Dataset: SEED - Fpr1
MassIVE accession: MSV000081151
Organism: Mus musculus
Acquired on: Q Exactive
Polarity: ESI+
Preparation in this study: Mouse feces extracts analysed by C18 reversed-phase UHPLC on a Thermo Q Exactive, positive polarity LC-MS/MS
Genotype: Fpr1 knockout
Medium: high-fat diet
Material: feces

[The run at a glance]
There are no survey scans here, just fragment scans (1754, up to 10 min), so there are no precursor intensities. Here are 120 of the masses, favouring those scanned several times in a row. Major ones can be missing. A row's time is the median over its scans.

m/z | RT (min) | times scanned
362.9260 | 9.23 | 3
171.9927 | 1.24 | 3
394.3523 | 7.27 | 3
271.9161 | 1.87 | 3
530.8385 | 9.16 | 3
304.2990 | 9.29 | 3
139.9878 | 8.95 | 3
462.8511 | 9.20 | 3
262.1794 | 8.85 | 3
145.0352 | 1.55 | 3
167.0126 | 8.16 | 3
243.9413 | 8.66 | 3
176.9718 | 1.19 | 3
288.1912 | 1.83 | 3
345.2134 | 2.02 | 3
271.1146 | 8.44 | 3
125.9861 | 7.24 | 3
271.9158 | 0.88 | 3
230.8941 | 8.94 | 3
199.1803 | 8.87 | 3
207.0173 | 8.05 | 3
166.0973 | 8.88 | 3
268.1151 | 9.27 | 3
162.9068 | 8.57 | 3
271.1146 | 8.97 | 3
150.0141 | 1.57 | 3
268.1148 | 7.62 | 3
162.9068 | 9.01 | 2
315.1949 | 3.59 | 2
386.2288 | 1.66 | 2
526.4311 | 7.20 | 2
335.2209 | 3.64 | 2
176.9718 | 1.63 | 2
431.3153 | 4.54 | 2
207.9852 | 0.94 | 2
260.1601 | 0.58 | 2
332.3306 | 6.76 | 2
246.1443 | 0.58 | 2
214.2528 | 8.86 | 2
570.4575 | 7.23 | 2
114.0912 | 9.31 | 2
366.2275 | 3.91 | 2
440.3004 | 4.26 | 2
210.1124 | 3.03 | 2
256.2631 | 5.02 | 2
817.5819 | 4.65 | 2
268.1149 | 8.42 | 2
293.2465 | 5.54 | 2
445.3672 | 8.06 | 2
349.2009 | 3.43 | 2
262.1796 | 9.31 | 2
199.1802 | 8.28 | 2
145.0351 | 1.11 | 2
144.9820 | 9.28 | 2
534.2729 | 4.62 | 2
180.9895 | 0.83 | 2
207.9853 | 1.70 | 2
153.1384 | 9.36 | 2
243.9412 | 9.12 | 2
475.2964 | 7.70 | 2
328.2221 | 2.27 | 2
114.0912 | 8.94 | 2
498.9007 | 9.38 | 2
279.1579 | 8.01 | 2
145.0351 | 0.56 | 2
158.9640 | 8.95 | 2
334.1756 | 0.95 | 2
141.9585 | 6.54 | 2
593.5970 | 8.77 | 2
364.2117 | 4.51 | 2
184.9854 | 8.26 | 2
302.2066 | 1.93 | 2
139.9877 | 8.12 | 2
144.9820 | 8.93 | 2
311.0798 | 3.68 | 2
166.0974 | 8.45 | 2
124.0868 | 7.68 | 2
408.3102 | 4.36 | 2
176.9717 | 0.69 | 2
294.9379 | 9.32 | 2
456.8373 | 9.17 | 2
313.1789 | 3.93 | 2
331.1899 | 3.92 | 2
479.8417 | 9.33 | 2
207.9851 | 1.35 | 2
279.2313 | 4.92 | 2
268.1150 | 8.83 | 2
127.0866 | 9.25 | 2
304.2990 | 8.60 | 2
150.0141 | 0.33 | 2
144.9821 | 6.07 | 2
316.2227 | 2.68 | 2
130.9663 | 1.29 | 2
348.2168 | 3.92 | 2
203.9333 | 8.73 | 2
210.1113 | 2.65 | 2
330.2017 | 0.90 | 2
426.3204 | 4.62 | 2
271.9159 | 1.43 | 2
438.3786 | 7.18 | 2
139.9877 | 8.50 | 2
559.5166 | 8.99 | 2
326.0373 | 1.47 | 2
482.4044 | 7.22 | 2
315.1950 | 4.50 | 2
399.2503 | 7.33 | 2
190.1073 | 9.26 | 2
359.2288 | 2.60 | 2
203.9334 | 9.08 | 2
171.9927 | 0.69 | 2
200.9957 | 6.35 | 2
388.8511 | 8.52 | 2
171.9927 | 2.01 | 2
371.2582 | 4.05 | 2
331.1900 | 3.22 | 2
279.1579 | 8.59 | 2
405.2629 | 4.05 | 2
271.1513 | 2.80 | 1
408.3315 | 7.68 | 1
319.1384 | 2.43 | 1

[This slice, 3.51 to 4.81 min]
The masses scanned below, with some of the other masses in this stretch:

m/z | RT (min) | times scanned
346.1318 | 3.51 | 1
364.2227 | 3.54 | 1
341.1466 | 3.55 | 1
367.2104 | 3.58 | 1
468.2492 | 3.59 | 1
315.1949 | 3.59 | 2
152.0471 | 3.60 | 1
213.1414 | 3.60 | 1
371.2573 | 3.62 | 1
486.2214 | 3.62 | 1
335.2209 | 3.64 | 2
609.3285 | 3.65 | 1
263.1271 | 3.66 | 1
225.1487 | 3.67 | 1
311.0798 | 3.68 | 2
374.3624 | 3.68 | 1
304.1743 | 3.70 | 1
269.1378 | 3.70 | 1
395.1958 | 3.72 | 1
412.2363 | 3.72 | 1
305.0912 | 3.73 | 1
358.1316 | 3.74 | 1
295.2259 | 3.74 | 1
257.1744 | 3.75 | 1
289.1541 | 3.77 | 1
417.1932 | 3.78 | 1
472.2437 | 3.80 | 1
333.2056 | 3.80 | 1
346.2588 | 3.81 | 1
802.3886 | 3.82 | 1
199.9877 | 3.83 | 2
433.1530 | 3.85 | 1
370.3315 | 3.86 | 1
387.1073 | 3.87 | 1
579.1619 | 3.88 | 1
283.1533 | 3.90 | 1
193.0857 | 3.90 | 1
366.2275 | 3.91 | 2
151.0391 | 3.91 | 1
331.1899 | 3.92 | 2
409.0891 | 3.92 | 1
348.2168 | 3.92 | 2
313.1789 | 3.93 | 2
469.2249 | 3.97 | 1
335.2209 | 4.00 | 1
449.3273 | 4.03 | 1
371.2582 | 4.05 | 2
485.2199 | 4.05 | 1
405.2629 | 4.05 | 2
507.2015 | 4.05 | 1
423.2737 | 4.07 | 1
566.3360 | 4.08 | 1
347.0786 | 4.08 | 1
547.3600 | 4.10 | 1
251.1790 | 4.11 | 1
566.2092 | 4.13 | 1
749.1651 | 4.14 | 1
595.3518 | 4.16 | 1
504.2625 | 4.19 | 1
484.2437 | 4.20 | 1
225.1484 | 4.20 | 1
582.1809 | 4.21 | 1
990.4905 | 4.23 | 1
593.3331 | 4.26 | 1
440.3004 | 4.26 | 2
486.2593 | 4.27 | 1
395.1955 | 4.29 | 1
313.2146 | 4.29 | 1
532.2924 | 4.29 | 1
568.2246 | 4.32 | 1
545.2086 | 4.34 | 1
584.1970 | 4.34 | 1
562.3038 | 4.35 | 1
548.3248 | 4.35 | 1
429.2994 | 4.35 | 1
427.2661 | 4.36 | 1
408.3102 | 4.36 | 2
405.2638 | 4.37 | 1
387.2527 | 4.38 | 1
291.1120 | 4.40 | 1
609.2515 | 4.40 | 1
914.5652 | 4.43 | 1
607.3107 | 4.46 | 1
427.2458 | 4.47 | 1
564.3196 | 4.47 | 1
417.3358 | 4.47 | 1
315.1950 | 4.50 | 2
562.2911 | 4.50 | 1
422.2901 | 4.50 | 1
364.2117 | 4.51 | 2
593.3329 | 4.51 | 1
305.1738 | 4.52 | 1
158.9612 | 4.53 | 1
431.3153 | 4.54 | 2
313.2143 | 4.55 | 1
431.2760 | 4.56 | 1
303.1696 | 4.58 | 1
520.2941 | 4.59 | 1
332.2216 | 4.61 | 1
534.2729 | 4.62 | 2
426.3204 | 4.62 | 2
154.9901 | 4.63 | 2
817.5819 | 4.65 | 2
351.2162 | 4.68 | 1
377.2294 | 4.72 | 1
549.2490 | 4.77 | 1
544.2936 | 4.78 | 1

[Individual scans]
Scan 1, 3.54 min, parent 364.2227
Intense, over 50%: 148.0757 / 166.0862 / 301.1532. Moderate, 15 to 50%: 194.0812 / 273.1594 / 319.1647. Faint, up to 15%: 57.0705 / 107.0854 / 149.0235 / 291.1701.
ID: Mass differences fit C2H7N to 319.1647, C3H9NO2 to 273.1594. Fragments with one fitting formula: 107.0854 C8H11+, 57.0705 C4H9+.

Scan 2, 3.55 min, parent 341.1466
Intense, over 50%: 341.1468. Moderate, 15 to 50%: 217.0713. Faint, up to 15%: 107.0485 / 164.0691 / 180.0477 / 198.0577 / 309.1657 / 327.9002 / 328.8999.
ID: Ion formula probably C17H22N2NaO4+.
Assigned peaks: 107.0485 C7H7O+; 164.0691 C7H11NNaO2+; 217.0713 C10H12NNaO3+•; 341.1468 C17H22N2NaO4+ precursor

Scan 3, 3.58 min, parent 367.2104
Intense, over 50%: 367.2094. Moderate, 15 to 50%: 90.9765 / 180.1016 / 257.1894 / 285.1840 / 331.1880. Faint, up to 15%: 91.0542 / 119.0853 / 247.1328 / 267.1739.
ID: Ion formula probably C20H31O6+. This scan alone may not settle the call.
Assigned peaks: 91.0542 C7H7+; 119.0853 C9H11+; 247.1328 C15H19O3+; 257.1894 C18H25O+; 267.1739 C19H23O+; 285.1840 C19H25O2+; 367.2094 C20H31O6+ precursor

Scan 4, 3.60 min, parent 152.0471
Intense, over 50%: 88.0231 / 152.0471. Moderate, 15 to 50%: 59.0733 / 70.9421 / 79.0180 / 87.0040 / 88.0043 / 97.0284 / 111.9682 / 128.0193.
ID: Ion formula probably C6H11KNO+. This ion alone may not settle the call. Much of the strong signal is not assigned to this ion.

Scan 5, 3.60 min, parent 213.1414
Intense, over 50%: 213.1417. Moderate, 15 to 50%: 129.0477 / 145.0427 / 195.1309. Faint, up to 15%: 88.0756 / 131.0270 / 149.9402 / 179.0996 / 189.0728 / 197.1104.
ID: Mass differences fit H2O to 195.1309.

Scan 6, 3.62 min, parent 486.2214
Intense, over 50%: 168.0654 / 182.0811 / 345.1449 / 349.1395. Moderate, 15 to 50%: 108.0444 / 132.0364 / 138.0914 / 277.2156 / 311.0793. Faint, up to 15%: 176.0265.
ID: Fragments with one fitting formula: 168.0654 C8H10NO3+, 138.0914 C8H12NO+, 108.0444 C6H6NO+.

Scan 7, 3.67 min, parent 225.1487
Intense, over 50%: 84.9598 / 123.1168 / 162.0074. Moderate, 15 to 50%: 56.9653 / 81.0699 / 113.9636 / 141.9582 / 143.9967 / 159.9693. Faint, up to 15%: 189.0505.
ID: Ion formula C13H21O3+; adduct and structure open. This scan alone may not settle the call. Much of the strong signal is not assigned to this ion.

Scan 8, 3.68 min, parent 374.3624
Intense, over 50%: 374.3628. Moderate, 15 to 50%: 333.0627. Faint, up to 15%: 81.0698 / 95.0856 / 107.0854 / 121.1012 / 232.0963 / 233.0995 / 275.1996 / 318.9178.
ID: Fragments with one fitting formula: 121.1012 C9H13+, 107.0854 C8H11+, 95.0856 C7H11+, 81.0698 C6H9+.

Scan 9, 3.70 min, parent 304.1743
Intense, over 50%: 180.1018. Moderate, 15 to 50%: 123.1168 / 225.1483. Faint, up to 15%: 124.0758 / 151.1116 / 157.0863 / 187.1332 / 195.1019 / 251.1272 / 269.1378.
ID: Ion C14H26NO6+, likely [M+NH4]+ of C14H22O6; structure open. Much of the strong signal is not assigned to this ion.

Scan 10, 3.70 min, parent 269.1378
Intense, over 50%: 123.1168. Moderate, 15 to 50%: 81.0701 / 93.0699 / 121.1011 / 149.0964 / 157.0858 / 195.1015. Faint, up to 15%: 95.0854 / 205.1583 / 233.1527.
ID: Appears at about the same time as scan 9, and together they fit one molecule, C14H22O6, as [M+NH4]+ there and [M+H-H2O]+ here. So this ion is probably C14H21O5+.
Assigned peaks: 81.0701 C6H9+; 93.0699 C7H9+; 95.0854 C7H11+; 121.1011 C9H13+; 123.1168 C9H15+; 149.0964 C10H13O+; 157.0858 C8H13O3+; 195.1015 C11H15O3+ (C3H6O2 lost)

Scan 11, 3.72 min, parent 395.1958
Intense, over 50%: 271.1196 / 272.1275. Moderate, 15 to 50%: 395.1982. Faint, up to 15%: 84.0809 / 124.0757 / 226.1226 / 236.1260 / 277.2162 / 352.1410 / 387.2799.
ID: Ion formula probably C23H27N2O4+.
Assigned peaks: 84.0809 C5H10N+; 124.0757 C7H10NO+; 226.1226 C15H16NO+; 271.1196 C16H17NO3+•; 272.1275 C16H18NO3+; 395.1982 C23H27N2O4+ precursor

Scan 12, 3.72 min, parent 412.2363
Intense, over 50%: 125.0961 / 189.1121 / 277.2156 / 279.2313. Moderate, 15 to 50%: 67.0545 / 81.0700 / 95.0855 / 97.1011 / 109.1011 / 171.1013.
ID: Ion formula probably C18H38NO7S+.
Assigned peaks: 67.0545 C5H7+; 81.0700 C6H9+; 95.0855 C7H11+; 97.1011 C7H13+; 109.1011 C8H13+; 125.0961 C8H13O+; 171.1013 C9H15O3+; 189.1121 C9H17O4+

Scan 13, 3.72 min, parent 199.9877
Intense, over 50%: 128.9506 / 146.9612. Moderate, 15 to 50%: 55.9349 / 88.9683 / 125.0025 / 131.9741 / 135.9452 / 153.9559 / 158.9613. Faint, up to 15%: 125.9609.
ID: Likely inorganic or metal-containing ion.

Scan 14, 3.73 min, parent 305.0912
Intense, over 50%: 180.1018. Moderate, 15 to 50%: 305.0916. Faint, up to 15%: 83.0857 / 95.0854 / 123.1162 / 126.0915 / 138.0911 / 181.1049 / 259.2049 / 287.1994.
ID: Fragments with one fitting formula: 83.0857 C6H11+.

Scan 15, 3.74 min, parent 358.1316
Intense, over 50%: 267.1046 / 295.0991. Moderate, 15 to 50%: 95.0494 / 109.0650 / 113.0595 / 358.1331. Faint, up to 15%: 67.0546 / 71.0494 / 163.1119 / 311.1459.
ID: Candidate ion formulas, none certain: C16H24NO6S+, score 0.75. Under C16H24NO6S+: peaks explained: 295.0991 C15H19O4S+, 267.1046 C14H19O3S+, 163.1119 C11H15O+, 113.0595 C6H9O2+, 109.0650 C7H9O+, 95.0494 C6H7O+, 71.0494 C4H7O+, 67.0546 C5H7+.

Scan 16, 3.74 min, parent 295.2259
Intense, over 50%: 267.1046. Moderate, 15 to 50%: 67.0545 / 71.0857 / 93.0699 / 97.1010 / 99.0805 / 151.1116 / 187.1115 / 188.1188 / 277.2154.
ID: Ion C18H31O3+, likely [M+H]+ of C18H30O3; structure open.
Assigned peaks: 67.0545 C5H7+; 71.0857 C5H11+; 93.0699 C7H9+; 97.1010 C7H13+; 99.0805 C6H11O+; 151.1116 C10H15O+; 277.2154 C18H29O2+ (H2O lost)

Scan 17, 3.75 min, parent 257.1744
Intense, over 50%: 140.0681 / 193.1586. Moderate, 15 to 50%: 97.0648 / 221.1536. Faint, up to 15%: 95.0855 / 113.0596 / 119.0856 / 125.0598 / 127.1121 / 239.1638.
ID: Ion C14H25O4+, likely [M+H]+ of C14H24O4; structure open.
Assigned peaks: 95.0855 C7H11+; 97.0648 C6H9O+; 113.0596 C6H9O2+; 119.0856 C9H11+; 125.0598 C7H9O2+; 127.1121 C8H15O+; 193.1586 C13H21O+ (CH2O2 + H2O lost); 221.1536 C14H21O2+ (2 H2O lost); 239.1638 C14H23O3+ (H2O lost)

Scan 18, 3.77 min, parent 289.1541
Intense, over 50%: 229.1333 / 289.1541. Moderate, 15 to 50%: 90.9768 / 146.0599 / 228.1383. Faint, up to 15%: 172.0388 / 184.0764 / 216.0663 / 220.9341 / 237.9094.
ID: Mass differences fit C2H4O2 to 229.1333. Candidate ion formulas, none certain: C16H21N2O3+, score 0.76. If right, neutral C16H20N2O3, [M+H]+. Under C16H21N2O3+: assigned product ions: 229.1333 C14H17N2O+, 228.1383 C15H18NO+, 216.0663 C12H10NO3+, 172.0388 C10H6NO2+, 146.0599 C9H8NO+.

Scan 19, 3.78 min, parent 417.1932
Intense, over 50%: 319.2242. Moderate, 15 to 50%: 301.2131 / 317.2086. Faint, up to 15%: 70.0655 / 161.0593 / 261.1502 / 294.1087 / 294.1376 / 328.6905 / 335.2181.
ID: Ion formula probably C18H34NaO7S+. This ion alone may not settle the call.
Assigned peaks: 161.0593 C10H9O2+; 319.2242 C18H32NaO3+ (H2O4S lost); 335.2181 C18H32NaO4+ (H2O3S lost)

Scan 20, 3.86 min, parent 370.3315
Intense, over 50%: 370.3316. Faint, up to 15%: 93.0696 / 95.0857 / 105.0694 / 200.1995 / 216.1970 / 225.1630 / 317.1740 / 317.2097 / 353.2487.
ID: Ion formula probably C22H44NO3+.
Assigned peaks: 93.0696 C7H9+; 95.0857 C7H11+; 105.0694 C8H9+; 370.3316 C22H44NO3+ precursor

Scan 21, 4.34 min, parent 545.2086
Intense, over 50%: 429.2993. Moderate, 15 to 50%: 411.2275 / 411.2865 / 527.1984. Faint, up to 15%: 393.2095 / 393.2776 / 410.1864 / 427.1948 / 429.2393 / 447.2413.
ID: Mass differences fit H2O to 527.1984.

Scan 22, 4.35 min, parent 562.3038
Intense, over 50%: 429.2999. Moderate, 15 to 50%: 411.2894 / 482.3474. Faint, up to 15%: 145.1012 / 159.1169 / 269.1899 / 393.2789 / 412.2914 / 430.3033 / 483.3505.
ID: Ion formula probably C27H48NO9S+.

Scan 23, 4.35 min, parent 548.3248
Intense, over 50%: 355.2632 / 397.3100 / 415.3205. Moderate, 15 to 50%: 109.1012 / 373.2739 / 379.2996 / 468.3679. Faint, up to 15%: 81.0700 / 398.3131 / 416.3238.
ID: Ion formula probably C27H50NO8S+.

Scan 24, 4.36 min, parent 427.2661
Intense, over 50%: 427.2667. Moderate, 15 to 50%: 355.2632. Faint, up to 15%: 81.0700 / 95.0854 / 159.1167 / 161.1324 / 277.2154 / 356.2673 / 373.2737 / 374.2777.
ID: Ion formula C21H40NaO7+; adduct and structure open. This ion alone may not settle the call.

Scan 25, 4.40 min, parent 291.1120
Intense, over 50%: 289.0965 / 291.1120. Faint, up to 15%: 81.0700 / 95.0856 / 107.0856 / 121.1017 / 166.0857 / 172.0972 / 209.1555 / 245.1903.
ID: Candidate ion formulas, none certain: C10H19N4O4S+, score 0.62; C18H15N2O2+, score 0.18. If right, neutral C10H18N4O4S, [M+H]+.

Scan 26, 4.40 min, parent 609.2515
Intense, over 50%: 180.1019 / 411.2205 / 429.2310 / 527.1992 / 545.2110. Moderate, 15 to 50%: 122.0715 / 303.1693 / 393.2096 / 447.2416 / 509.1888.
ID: Fragments with one fitting formula: 122.0715 C6H8N3+.

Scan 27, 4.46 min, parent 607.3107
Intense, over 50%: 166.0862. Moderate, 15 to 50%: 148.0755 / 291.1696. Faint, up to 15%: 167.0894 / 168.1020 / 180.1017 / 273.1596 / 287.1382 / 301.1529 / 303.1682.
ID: Ion formula probably C33H43N4O7+. Likely class: Tetrapyrroles and derivatives.
Assigned peaks: 148.0755 C9H10NO+; 166.0862 C9H12NO2+; 180.1017 C10H14NO2+; 273.1596 C16H21N2O2+; 291.1696 C16H23N2O3+

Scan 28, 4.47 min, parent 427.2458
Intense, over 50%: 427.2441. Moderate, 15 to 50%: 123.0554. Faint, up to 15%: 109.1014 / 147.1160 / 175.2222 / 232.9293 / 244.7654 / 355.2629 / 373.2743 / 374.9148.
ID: Ion formula probably C24H36NaO5+. This ion alone may not settle the call.

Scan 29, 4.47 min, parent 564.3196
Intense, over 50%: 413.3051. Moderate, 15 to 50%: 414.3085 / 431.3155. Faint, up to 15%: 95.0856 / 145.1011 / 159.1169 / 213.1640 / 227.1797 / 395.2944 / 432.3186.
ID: Ion C27H50NO9S+, likely [M+NH4]+ of C27H46O9S; structure open.

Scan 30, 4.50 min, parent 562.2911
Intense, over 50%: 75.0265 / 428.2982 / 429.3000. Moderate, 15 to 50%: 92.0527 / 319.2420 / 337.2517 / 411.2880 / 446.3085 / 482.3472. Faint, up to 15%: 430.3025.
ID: No annotation.

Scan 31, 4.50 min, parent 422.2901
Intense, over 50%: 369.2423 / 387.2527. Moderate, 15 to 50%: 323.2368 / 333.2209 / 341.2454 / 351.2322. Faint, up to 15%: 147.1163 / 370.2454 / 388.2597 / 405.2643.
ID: Tentatively 3a-7,12-diketo-cholanic-acid, CC(CCC(=O)O)C1CCC2C3C(=O)CC4CC(O)CCC4(C)C3CC(=O)C12C or a related isomer (C24H36O5, [M+NH4]+).
Ranked candidates for C24H36O5 [M+NH4]+: 3a-7,12-diketo-cholanic-acid, CC(CCC(=O)O)C1CCC2C3C(=O)CC4CC(O)CCC4(C)C3CC(=O)C12C 0.45; something else 0.55
Assigned peaks: 147.1163 C11H15+; 323.2368 C23H31O+; 333.2209 C24H29O+; 351.2322 C24H31O2+; 369.2423 C24H33O3+ (2 H2O + NH3 lost); 387.2527 C24H35O4+ (H2O + NH3 lost); 405.2643 C24H37O5+ (NH3 lost)

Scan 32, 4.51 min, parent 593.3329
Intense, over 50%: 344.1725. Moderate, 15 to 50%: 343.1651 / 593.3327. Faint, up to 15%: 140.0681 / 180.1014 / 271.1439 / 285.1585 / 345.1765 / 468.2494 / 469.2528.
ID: Ion C33H45N4O6+, likely [M+H]+ of C33H44N4O6; structure open.
Ranked candidates for C33H44N4O6 [M+H]+: CCC1=C(C)C(Cc2[nH]c(C=C3N=C(CC4NC(=O)C(C)C4CC)C(C)=C3CCC(=O)O)c(CCC(=O)O)c2C)NC1=O (in silico) 0.16; something else 0.84
Assigned peaks: 180.1014 C10H14NO2+; 285.1585 C17H21N2O2+; 343.1651 C19H23N2O4+; 344.1725 C19H24N2O4+•; 468.2494 C26H34N3O5+; 593.3327 C33H45N4O6+ precursor

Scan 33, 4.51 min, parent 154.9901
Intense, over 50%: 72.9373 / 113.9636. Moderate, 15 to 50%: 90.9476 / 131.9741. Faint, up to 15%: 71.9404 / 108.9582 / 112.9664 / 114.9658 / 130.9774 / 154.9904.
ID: Likely inorganic or metal-containing ion.

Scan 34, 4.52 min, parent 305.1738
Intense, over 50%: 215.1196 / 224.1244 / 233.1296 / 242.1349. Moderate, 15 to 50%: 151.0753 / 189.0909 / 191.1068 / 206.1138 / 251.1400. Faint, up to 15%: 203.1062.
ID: Not annotated.

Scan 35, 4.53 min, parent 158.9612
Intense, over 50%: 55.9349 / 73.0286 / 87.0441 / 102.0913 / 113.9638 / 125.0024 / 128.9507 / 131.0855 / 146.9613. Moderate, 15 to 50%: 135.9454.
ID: Likely inorganic or metal-containing ion.

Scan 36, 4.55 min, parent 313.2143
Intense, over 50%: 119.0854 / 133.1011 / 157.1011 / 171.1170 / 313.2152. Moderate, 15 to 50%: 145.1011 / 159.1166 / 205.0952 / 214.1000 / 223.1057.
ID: Ion formula probably C21H29O2+.
Assigned peaks: 119.0854 C9H11+; 133.1011 C10H13+; 145.1011 C11H13+; 157.1011 C12H13+; 159.1166 C12H15+; 171.1170 C13H15+; 313.2152 C21H29O2+ precursor

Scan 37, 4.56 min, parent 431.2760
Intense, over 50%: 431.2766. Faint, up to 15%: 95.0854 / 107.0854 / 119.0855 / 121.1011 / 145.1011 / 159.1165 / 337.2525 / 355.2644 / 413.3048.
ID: Ion C24H40NaO5+, likely [M+Na]+ of C24H40O5; structure open.
Ranked candidates for C24H40O5 [M+Na]+: 3alpha,11beta,12beta-Trihydroxy-5beta-cholan-24-oic Acid, CC(CCC(=O)O)C1CCC2C3CCC4CC(O)CCC4(C)C3C(O)C(O)C12C 0.07; CC(CCC(=O)O)C1CCC2C3C(O)CC4CC(O)CCC4(C)C3C(O)CC12C 0.05; Muricholic acid, CC(CCC(=O)O)C1CCC2C3C(O)C(O)C4CC(O)CCC4(C)C3CCC12C 0.05; cholic acid, CC(CCC(=O)O)C1CCC2C3C(O)CC4CC(O)CCC4(C)C3CC(O)C12C 0.05; avicholic acid, CC(CCC(=O)O)C1C(O)CC2C3C(O)CC4CC(O)CCC4(C)C3CCC21C 0.04; something else 0.74
Assigned peaks: 95.0854 C7H11+; 107.0854 C8H11+; 119.0855 C9H11+; 121.1011 C9H13+; 145.1011 C11H13+; 159.1165 C12H15+; 337.2525 C24H33O+; 355.2644 C24H35O2+; 431.2766 C24H40NaO5+ precursor

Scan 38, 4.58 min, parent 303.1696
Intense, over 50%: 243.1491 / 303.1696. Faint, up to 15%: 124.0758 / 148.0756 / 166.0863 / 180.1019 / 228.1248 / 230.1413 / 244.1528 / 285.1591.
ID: Tentatively CCC1=C(C)C(=O)NC1=Cc1[nH]c(C)c(CCC(=O)O)c1C or a related isomer (C17H22N2O3, [M+H]+).
Ranked candidates for C17H22N2O3 [M+H]+: CCC1=C(C)C(=O)NC1=Cc1[nH]c(C)c(CCC(=O)O)c1C 0.29; CCC1=C(CC)C(=Cc2[nH]cc(CCC(=O)O)c2C)NC1=O 0.05; CCC1=C(C)C(=O)NC1=Cc1cc(C)c(CCCC(=O)O)[nH]1 0.04; something else 0.62
Assigned peaks: 124.0758 C7H10NO+; 148.0756 C9H10NO+; 166.0863 C9H12NO2+; 180.1019 C10H14NO2+; 243.1491 C15H19N2O+ (C2H4O2 lost); 285.1591 C17H21N2O2+ (H2O lost); 303.1696 C17H23N2O3+ precursor

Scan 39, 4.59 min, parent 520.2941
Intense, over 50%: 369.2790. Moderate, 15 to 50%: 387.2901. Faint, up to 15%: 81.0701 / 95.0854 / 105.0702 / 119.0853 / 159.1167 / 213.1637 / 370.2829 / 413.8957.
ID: Ion formula probably C25H46NO8S+. This scan alone may not settle the call.

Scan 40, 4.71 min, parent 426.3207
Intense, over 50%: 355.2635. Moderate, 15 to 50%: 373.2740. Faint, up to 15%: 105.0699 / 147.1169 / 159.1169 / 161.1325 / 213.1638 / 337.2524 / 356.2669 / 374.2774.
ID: Elutes with scan 37, and together they fit one molecule, C24H40O5, as [M+Na]+ there and [M+NH4]+ here. Likely Muricholic acid, CC(CCC(=O)O)C1CCC2C3C(O)C(O)C4CC(O)CCC4(C)C3CCC12C (C24H40O5, [M+NH4]+).
Ranked candidates for C24H40O5 [M+NH4]+: Muricholic acid, CC(CCC(=O)O)C1CCC2C3C(O)C(O)C4CC(O)CCC4(C)C3CCC12C 0.73; CC(CCC(=O)O)C1CCC2C3C(O)CC4CC(O)CCC4(C)C3C(O)CC12C 0.05; something else 0.22
Assigned peaks: 105.0699 C8H9+; 147.1169 C11H15+; 159.1169 C12H15+; 161.1325 C12H17+; 213.1638 C16H21+; 337.2524 C24H33O+; 355.2635 C24H35O2+; 373.2740 C24H37O3+ (2 H2O + NH3 lost)

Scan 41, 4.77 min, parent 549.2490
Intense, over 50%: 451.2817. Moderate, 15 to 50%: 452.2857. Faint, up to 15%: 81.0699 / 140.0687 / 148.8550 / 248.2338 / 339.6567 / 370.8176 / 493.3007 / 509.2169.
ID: Ion formula probably C27H42NaO8S+.
Assigned peaks: 451.2817 C27H40NaO4+ (H2O4S lost)

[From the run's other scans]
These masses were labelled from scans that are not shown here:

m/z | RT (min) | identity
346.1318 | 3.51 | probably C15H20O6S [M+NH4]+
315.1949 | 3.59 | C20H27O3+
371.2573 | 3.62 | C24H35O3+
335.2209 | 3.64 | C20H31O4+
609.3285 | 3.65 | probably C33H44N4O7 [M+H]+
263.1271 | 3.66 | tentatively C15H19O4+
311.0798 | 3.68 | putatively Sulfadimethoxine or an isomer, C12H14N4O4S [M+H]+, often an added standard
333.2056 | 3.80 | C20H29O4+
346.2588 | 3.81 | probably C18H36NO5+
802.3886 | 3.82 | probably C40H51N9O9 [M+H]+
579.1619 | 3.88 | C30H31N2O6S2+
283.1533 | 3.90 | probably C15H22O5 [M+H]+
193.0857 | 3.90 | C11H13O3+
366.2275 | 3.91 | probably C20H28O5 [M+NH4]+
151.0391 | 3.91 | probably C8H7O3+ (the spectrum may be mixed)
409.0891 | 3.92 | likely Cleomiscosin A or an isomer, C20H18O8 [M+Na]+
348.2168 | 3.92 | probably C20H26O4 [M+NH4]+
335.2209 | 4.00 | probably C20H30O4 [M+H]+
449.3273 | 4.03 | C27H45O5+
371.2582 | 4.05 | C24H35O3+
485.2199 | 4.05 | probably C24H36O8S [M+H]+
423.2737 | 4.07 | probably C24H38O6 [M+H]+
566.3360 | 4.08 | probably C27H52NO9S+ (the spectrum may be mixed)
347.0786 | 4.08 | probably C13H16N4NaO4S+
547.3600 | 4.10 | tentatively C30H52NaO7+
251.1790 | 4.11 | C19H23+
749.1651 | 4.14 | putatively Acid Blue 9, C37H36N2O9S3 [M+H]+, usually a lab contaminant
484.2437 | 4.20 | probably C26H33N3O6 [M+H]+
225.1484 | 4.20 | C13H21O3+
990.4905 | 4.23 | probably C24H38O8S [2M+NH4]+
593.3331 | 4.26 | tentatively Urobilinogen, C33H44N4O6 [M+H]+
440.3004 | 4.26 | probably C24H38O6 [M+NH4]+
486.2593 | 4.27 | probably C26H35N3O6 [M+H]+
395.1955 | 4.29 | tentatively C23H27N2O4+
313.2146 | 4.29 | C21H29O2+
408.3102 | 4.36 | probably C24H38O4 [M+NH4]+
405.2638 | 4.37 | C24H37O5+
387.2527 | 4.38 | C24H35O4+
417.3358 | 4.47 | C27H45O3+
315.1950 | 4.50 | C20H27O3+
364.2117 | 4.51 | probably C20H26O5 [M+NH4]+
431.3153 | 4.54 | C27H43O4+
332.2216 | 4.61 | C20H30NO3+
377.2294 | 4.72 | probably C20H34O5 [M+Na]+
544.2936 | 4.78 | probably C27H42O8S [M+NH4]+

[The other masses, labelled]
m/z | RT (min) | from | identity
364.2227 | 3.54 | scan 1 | not assigned
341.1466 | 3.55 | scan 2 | tentatively C17H22N2NaO4+
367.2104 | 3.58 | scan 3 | tentatively C20H31O6+
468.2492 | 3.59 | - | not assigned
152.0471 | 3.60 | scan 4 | tentatively C6H11KNO+ (the spectrum may be mixed)
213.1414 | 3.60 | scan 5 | not assigned
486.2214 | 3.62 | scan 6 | not assigned
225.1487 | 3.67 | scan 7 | probably C13H21O3+ (the spectrum may be mixed)
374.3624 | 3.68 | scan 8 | not assigned
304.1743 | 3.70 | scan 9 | probably C14H22O6 [M+NH4]+ (the spectrum may be mixed)
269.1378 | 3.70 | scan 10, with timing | probably [M+H-H2O]+ of the molecule that gives 304.1743 (C14H22O6)
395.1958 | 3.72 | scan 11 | tentatively C23H27N2O4+
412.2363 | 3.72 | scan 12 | tentatively C18H38NO7S+
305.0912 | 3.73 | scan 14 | not assigned
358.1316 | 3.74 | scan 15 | not assigned
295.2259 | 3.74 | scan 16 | probably C18H30O3 [M+H]+
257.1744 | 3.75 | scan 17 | probably C14H24O4 [M+H]+
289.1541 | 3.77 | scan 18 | not assigned
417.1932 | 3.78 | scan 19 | tentatively C18H34NaO7S+
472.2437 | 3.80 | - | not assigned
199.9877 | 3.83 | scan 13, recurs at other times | probably an inorganic or metal-containing ion (perhaps background, or a peak's tail)
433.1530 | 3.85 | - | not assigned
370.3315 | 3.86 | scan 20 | tentatively C22H44NO3+
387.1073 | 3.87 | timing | probably [M+H]+ of the molecule that gives 409.0891 (likely Cleomiscosin A or an isomer)
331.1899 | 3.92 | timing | probably [M+H-H2O]+ of the molecule that gives 366.2275 (C20H28O5)
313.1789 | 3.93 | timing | probably [M+H-2H2O]+ of the molecule that gives 366.2275 (C20H28O5)
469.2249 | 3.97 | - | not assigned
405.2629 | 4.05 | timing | probably [M+H-H2O]+ of the molecule that gives 423.2737 (C24H38O6)
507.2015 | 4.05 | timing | probably [M+Na]+ of the molecule that gives 485.2199 (C24H36O8S)
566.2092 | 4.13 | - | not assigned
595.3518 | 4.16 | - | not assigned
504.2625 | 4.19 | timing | probably [M+NH4]+ of the molecule that gives 990.4905 (C24H38O8S)
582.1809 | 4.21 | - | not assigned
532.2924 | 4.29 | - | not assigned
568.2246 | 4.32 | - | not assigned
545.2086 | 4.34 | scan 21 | not assigned
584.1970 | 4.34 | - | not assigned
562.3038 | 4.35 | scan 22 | tentatively C27H48NO9S+
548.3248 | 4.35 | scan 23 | tentatively C27H50NO8S+
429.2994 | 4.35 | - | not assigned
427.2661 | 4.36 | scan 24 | probably C21H40NaO7+
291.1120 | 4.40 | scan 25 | not assigned
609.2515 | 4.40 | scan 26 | not assigned
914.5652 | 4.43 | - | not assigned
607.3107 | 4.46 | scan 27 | tentatively C33H43N4O7+
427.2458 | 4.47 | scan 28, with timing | probably [M+Na]+ of the molecule that gives 422.2901 (tentatively 3a-7,12-diketo-cholanic-acid or an isomer)
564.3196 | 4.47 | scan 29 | probably C27H46O9S [M+NH4]+
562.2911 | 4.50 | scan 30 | not assigned
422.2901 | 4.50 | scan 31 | tentatively 3a-7,12-diketo-cholanic-acid or an isomer, C24H36O5 [M+NH4]+
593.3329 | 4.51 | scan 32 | probably C33H44N4O6 [M+H]+
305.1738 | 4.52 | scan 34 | not assigned
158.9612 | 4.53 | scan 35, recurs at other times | probably an inorganic or metal-containing ion (perhaps background, or a peak's tail)
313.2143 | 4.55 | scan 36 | tentatively C21H29O2+
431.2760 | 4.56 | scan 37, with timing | probably [M+Na]+ of the molecule that gives 426.3204 (likely Muricholic acid)
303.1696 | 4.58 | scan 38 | tentatively CCC1=C(C)C(=O)NC1=Cc1[nH]c(C)c(CCC(=O)O)c1C or an isomer, C17H22N2O3 [M+H]+
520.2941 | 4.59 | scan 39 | tentatively C25H46NO8S+
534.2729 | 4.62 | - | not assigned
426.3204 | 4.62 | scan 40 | likely Muricholic acid, C24H40O5 [M+NH4]+
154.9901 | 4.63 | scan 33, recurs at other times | probably an inorganic or metal-containing ion (perhaps background, or a peak's tail)
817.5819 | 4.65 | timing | probably [2M+H]+ of the molecule that gives 426.3204 (likely Muricholic acid)
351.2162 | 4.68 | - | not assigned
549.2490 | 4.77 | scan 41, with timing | probably [M+Na]+ of the molecule that gives 544.2936 (C27H42O8S)

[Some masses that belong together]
- At 3.70 min, 2 masses probably come from one molecule, C14H22O6: 304.1743 [M+NH4]+ and 269.1378 [M+H-H2O]+.
- At 3.91 min, 3 masses probably come from one molecule, C20H28O5: 366.2275 [M+NH4]+, 331.1899 [M+H-H2O]+ and 313.1789 [M+H-2H2O]+.
- At 3.92 min, 2 masses probably come from one molecule, likely Cleomiscosin A or an isomer (C20H18O8): 409.0891 [M+Na]+ and 387.1073 [M+H]+.
- At 4.05 min, 2 masses probably come from one molecule, C24H36O8S: 485.2199 [M+H]+ and 507.2015 [M+Na]+.
- At 4.07 min, 2 masses probably come from one molecule, C24H38O6: 423.2737 [M+H]+ and 405.2629 [M+H-H2O]+.
- At 4.23 min, 2 masses probably come from one molecule, C24H38O8S: 990.4905 [2M+NH4]+ and 504.2625 [M+NH4]+.
- At 4.50 min, 2 masses probably come from one molecule, tentatively 3a-7,12-diketo-cholanic-acid or an isomer (C24H36O5): 422.2901 [M+NH4]+ and 427.2458 [M+Na]+.
- At 4.62 min, 3 masses probably come from one molecule, likely Muricholic acid (C24H40O5): 426.3204 [M+NH4]+, 431.2760 [M+Na]+ and 817.5819 [2M+H]+.
- At 4.78 min, 2 masses probably come from one molecule, C27H42O8S: 544.2936 [M+NH4]+ and 549.2490 [M+Na]+.